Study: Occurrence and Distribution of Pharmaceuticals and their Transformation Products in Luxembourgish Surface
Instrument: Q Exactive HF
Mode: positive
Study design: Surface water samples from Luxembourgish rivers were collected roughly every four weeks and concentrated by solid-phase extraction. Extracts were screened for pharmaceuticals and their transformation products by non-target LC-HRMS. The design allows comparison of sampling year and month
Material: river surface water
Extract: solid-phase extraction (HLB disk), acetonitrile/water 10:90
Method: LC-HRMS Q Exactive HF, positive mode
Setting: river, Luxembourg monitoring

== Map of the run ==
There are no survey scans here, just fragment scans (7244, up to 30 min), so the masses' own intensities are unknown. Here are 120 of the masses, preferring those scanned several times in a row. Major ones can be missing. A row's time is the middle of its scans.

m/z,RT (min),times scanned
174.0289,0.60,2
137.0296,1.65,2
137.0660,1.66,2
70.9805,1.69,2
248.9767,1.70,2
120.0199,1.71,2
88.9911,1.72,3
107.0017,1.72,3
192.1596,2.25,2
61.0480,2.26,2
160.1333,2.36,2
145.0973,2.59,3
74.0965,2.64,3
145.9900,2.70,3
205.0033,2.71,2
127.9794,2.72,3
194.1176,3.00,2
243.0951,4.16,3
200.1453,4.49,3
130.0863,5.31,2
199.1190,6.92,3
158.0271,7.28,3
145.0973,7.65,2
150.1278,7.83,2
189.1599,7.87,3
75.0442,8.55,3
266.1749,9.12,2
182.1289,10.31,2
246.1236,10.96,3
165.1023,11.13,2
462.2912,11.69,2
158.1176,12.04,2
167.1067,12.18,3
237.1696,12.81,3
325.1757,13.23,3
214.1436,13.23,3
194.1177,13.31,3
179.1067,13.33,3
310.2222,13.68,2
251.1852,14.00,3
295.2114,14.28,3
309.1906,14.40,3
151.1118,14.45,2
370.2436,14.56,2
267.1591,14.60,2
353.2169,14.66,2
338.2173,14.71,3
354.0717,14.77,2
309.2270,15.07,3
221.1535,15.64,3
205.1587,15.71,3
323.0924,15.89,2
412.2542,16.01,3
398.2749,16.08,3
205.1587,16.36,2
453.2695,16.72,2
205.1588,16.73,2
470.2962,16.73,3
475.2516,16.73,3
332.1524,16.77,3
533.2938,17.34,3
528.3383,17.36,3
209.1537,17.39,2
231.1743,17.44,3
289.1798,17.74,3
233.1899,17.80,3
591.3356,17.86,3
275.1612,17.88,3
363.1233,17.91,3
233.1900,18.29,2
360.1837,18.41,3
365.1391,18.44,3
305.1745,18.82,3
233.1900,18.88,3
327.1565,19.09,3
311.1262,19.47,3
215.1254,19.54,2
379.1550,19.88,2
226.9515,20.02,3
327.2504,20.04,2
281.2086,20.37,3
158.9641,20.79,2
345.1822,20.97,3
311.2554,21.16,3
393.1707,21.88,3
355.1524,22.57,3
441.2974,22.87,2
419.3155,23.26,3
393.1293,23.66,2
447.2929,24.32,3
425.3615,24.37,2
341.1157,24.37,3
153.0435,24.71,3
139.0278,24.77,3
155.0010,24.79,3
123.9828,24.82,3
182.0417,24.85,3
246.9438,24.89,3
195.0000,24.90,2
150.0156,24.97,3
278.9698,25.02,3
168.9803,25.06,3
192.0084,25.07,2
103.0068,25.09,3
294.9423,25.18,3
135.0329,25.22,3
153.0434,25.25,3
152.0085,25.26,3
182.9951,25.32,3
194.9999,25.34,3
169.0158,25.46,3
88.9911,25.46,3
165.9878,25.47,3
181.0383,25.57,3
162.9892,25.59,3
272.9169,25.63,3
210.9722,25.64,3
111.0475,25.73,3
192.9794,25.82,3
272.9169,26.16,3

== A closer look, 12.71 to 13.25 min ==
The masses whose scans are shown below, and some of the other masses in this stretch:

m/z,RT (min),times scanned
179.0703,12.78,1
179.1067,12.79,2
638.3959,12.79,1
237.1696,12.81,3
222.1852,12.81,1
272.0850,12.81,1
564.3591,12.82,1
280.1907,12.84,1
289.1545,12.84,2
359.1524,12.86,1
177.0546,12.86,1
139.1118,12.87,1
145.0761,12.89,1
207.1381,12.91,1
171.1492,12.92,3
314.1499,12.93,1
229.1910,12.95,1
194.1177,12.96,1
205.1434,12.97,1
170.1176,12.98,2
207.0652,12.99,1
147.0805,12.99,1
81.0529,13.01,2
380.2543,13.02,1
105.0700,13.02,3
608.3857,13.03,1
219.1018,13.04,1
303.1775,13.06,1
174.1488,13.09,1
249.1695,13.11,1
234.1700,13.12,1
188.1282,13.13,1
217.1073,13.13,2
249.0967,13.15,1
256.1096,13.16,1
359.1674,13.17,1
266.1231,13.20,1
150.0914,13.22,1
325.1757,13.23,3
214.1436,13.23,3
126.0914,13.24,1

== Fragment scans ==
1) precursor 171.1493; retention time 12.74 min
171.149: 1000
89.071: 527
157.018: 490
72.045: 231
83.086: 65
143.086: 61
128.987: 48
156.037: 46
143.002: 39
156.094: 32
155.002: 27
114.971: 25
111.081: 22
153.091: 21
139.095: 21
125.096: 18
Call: Peaks explained: 89.071 C3H9N2O+, 72.045 C3H6NO+. [M+H]+ of C9H18N2O; best candidate, uncertain: 3-Cyclohexyl-1,1-dimethylurea, CN(C)C(=O)NC1CCCCC1.
Ranked candidates for C9H18N2O [M+H]+:
  52% 3-Cyclohexyl-1,1-dimethylurea, CN(C)C(=O)NC1CCCCC1
  48% not listed

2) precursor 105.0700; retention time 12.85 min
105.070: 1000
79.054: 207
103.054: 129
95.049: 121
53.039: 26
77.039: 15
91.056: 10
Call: Peaks explained: 79.054 C6H7+, 77.039 C6H5+, 53.039 C4H5+. Composition C8H9+; not identified further.

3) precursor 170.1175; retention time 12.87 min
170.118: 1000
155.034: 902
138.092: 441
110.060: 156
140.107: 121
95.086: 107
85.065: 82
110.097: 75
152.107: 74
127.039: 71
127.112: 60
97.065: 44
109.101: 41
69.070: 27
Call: Neutral losses: CH2O to 140.107, CH4O to 138.092, C2H5NO2 to 95.086. C9H16NO2+; most likely C9H15NO2 as [M+H]+. No structure assigned.

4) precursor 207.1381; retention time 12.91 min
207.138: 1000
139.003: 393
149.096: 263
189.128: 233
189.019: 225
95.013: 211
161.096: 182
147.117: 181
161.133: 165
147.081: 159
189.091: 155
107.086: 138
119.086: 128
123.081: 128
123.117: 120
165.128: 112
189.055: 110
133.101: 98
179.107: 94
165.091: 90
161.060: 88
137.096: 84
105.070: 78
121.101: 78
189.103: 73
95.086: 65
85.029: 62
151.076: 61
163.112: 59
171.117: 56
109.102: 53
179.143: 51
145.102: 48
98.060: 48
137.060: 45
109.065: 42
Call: Neutral losses: H2O to 189.128, CH2O2 to 161.133, C2H6O to 161.096, C2H4O2 to 147.117. Assigned product ions: 189.128 C13H17O+, 149.096 C10H13O+, 95.013 C5H3O2+. Composition C13H19O2+; not identified further.

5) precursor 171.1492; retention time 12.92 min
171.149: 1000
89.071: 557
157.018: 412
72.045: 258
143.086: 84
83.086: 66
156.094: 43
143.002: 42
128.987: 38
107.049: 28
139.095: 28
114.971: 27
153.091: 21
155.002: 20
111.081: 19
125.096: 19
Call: Assigned product ions: 89.071 C3H9N2O+, 83.086 C6H11+, 72.045 C3H6NO+. [M+H]+ of C9H18N2O; best candidate, uncertain: 3-Cyclohexyl-1,1-dimethylurea, CN(C)C(=O)NC1CCCCC1.
Ranked candidates for C9H18N2O [M+H]+:
  51% 3-Cyclohexyl-1,1-dimethylurea, CN(C)C(=O)NC1CCCCC1
  49% not listed

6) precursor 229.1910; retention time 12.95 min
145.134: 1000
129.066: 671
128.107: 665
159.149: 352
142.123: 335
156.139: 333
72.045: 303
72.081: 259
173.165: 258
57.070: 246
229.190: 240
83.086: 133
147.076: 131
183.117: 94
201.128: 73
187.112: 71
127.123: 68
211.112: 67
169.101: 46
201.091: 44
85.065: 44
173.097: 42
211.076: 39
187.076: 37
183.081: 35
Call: Assigned ions: 159.149 C8H19N2O+, 156.139 C9H18NO+, 145.134 C7H17N2O+, 142.123 C8H16NO+, 129.066 C5H9N2O2+, 128.107 C7H14NO+. C12H25N2O2+; most likely C12H24N2O2 as [M+H]+. No structure assigned.

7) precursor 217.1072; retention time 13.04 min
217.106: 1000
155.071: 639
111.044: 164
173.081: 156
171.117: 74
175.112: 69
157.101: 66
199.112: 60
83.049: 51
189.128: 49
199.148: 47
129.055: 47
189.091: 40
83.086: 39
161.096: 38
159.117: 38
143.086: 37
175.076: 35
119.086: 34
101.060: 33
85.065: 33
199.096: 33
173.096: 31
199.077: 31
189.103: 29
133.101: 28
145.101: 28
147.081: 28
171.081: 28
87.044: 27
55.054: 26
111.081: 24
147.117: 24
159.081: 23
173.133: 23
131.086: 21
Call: Formula candidates: C10H17O5+, score 0.78. If right, neutral C10H16O5, [M+H]+. Assuming C10H17O5+: fragments: 173.081 C8H13O4+, 155.071 C8H11O3+, 129.055 C6H9O3+, 111.044 C6H7O2+, 83.086 C6H11+, 83.049 C5H7O+. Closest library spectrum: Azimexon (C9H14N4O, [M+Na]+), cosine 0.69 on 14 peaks; too weak to name it.

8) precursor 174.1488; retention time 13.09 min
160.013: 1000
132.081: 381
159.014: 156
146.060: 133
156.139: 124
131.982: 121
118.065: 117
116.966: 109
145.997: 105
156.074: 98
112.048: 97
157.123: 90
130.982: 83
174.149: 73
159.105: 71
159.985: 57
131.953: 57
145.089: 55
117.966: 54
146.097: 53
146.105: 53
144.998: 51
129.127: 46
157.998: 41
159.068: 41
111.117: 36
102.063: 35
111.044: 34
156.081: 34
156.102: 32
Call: Neutral losses: H2O to 156.139. Ion formula probably C9H20NO2+.

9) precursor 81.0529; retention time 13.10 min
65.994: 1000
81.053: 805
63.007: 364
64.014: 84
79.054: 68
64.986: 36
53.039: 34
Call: Ion formula probably C5H6N+. What was isolated is the M+1 isotope of that ion.

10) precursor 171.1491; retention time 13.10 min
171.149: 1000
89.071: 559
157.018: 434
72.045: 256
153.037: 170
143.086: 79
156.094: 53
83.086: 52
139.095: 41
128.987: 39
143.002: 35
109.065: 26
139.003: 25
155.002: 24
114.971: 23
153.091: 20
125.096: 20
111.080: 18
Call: Fragments: 89.071 C3H9N2O+, 72.045 C3H6NO+. [M+H]+ of C9H18N2O; a weak lead is 3-Cyclohexyl-1,1-dimethylurea, CN(C)C(=O)NC1CCCCC1 or something close to it.
Ranked candidates for C9H18N2O [M+H]+:
  28% 3-Cyclohexyl-1,1-dimethylurea, CN(C)C(=O)NC1CCCCC1
  72% not listed

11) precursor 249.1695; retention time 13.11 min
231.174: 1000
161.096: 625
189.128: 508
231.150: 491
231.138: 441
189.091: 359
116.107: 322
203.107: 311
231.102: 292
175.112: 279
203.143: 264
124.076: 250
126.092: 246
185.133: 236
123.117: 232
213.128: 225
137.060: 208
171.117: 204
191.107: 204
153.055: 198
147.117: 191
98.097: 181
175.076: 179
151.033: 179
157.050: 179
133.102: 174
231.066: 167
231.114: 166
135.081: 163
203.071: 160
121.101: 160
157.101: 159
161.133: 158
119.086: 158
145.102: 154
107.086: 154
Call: Small ions: 133.102 C10H13+, 126.092 C7H12NO+, 124.076 C7H10NO+, 116.107 C6H14NO+, 98.097 C6H12N+. No formula scored well. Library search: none.

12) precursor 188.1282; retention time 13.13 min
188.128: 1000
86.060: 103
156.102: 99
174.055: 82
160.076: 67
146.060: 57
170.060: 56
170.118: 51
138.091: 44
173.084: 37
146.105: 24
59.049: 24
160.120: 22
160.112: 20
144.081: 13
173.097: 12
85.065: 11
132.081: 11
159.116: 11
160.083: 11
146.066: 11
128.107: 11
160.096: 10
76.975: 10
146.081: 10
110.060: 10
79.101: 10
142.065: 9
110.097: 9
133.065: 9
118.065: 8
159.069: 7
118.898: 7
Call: Neutral losses: H2O to 170.118, CH4O to 156.102, C2H4O2 to 128.107. Fragment formulas: 170.118 C9H16NO2+, 156.102 C8H14NO2+, 86.060 C4H8NO+. Composition C9H18NO3+; not identified further. May be an in-source fragment.

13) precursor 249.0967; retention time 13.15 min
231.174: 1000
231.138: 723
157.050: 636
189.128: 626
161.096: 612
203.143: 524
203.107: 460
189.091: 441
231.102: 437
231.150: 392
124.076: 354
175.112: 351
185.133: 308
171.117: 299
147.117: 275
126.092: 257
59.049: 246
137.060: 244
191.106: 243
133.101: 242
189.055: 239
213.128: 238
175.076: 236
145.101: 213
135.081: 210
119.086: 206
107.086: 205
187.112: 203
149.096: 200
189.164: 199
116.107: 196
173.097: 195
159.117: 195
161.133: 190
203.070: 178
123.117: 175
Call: Ion formula probably C10H17O7+. This ion alone may not settle the call. Some main peaks are unassigned, so the spectrum may be mixed.

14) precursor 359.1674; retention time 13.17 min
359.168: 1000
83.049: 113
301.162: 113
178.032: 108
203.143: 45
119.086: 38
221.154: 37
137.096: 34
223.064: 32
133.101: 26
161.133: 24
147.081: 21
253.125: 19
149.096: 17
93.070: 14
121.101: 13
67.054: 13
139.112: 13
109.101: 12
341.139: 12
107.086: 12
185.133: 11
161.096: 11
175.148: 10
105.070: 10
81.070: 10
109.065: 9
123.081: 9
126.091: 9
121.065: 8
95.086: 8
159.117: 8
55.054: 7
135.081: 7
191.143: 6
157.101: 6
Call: Small ions: 161.133 C12H17+, 137.096 C9H13O+, 133.101 C10H13+, 119.086 C9H11+, 83.049 C5H7O+. No formula scored well. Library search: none.

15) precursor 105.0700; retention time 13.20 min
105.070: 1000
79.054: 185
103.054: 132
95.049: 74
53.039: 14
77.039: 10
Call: Peaks explained: 79.054 C6H7+, 53.039 C4H5+. Composition C8H9+; not identified further.

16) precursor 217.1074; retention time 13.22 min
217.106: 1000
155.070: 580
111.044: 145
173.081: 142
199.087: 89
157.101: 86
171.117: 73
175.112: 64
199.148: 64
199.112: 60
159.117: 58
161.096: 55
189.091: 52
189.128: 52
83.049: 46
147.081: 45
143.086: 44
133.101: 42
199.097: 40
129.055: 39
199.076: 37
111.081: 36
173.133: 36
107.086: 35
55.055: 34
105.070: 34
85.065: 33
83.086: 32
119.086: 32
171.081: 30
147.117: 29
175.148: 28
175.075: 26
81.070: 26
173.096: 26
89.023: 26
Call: Small ions: 155.070 C8H11O3+, 129.055 C6H9O3+, 111.081 C7H11O+, 111.044 C6H7O2+, 83.049 C5H7O+. Formula candidates: C10H17O5+, score 0.73. If right, neutral C10H16O5, [M+H]+. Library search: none.

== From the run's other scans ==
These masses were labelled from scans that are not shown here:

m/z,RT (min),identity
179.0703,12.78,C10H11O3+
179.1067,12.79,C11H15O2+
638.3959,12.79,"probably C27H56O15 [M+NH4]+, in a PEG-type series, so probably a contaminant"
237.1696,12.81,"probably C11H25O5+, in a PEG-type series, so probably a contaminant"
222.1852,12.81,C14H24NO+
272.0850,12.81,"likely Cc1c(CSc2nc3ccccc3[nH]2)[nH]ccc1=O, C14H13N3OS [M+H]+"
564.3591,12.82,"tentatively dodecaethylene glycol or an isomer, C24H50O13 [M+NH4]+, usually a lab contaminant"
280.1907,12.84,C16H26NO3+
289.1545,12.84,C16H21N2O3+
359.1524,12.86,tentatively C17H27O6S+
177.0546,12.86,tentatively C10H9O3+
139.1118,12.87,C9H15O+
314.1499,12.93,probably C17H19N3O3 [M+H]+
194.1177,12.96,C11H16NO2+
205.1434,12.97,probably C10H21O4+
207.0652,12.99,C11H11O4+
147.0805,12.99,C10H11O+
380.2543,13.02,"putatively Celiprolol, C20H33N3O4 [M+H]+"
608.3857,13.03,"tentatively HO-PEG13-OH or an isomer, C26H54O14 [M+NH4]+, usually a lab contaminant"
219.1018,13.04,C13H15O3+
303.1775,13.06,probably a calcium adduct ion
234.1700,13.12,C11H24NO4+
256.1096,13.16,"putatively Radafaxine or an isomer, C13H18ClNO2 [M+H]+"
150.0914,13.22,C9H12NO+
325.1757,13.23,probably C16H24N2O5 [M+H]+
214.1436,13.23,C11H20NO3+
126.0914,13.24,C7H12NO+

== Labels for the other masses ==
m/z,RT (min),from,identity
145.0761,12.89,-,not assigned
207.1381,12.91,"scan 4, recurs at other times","C13H19O2+ (perhaps background, or a peak's tail)"
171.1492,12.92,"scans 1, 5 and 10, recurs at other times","tentatively 3-Cyclohexyl-1,1-dimethylurea, C9H18N2O [M+H]+ (perhaps background, or a peak's tail)"
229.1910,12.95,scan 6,probably C12H24N2O2 [M+H]+
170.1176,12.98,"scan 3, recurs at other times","probably C9H15NO2 [M+H]+ (perhaps background, or a peak's tail)"
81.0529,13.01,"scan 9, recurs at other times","perhaps an isotope peak of C5H6N+ (perhaps background, or a peak's tail)"
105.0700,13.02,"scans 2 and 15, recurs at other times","probably C8H9+ (perhaps background, or a peak's tail)"
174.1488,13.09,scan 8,tentatively C9H20NO2+
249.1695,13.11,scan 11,not assigned
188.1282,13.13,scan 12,probably C9H18NO3+
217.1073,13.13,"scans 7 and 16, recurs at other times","not assigned (perhaps background, or a peak's tail)"
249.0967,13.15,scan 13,tentatively C10H17O7+ (the spectrum may be mixed)
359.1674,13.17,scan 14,not assigned
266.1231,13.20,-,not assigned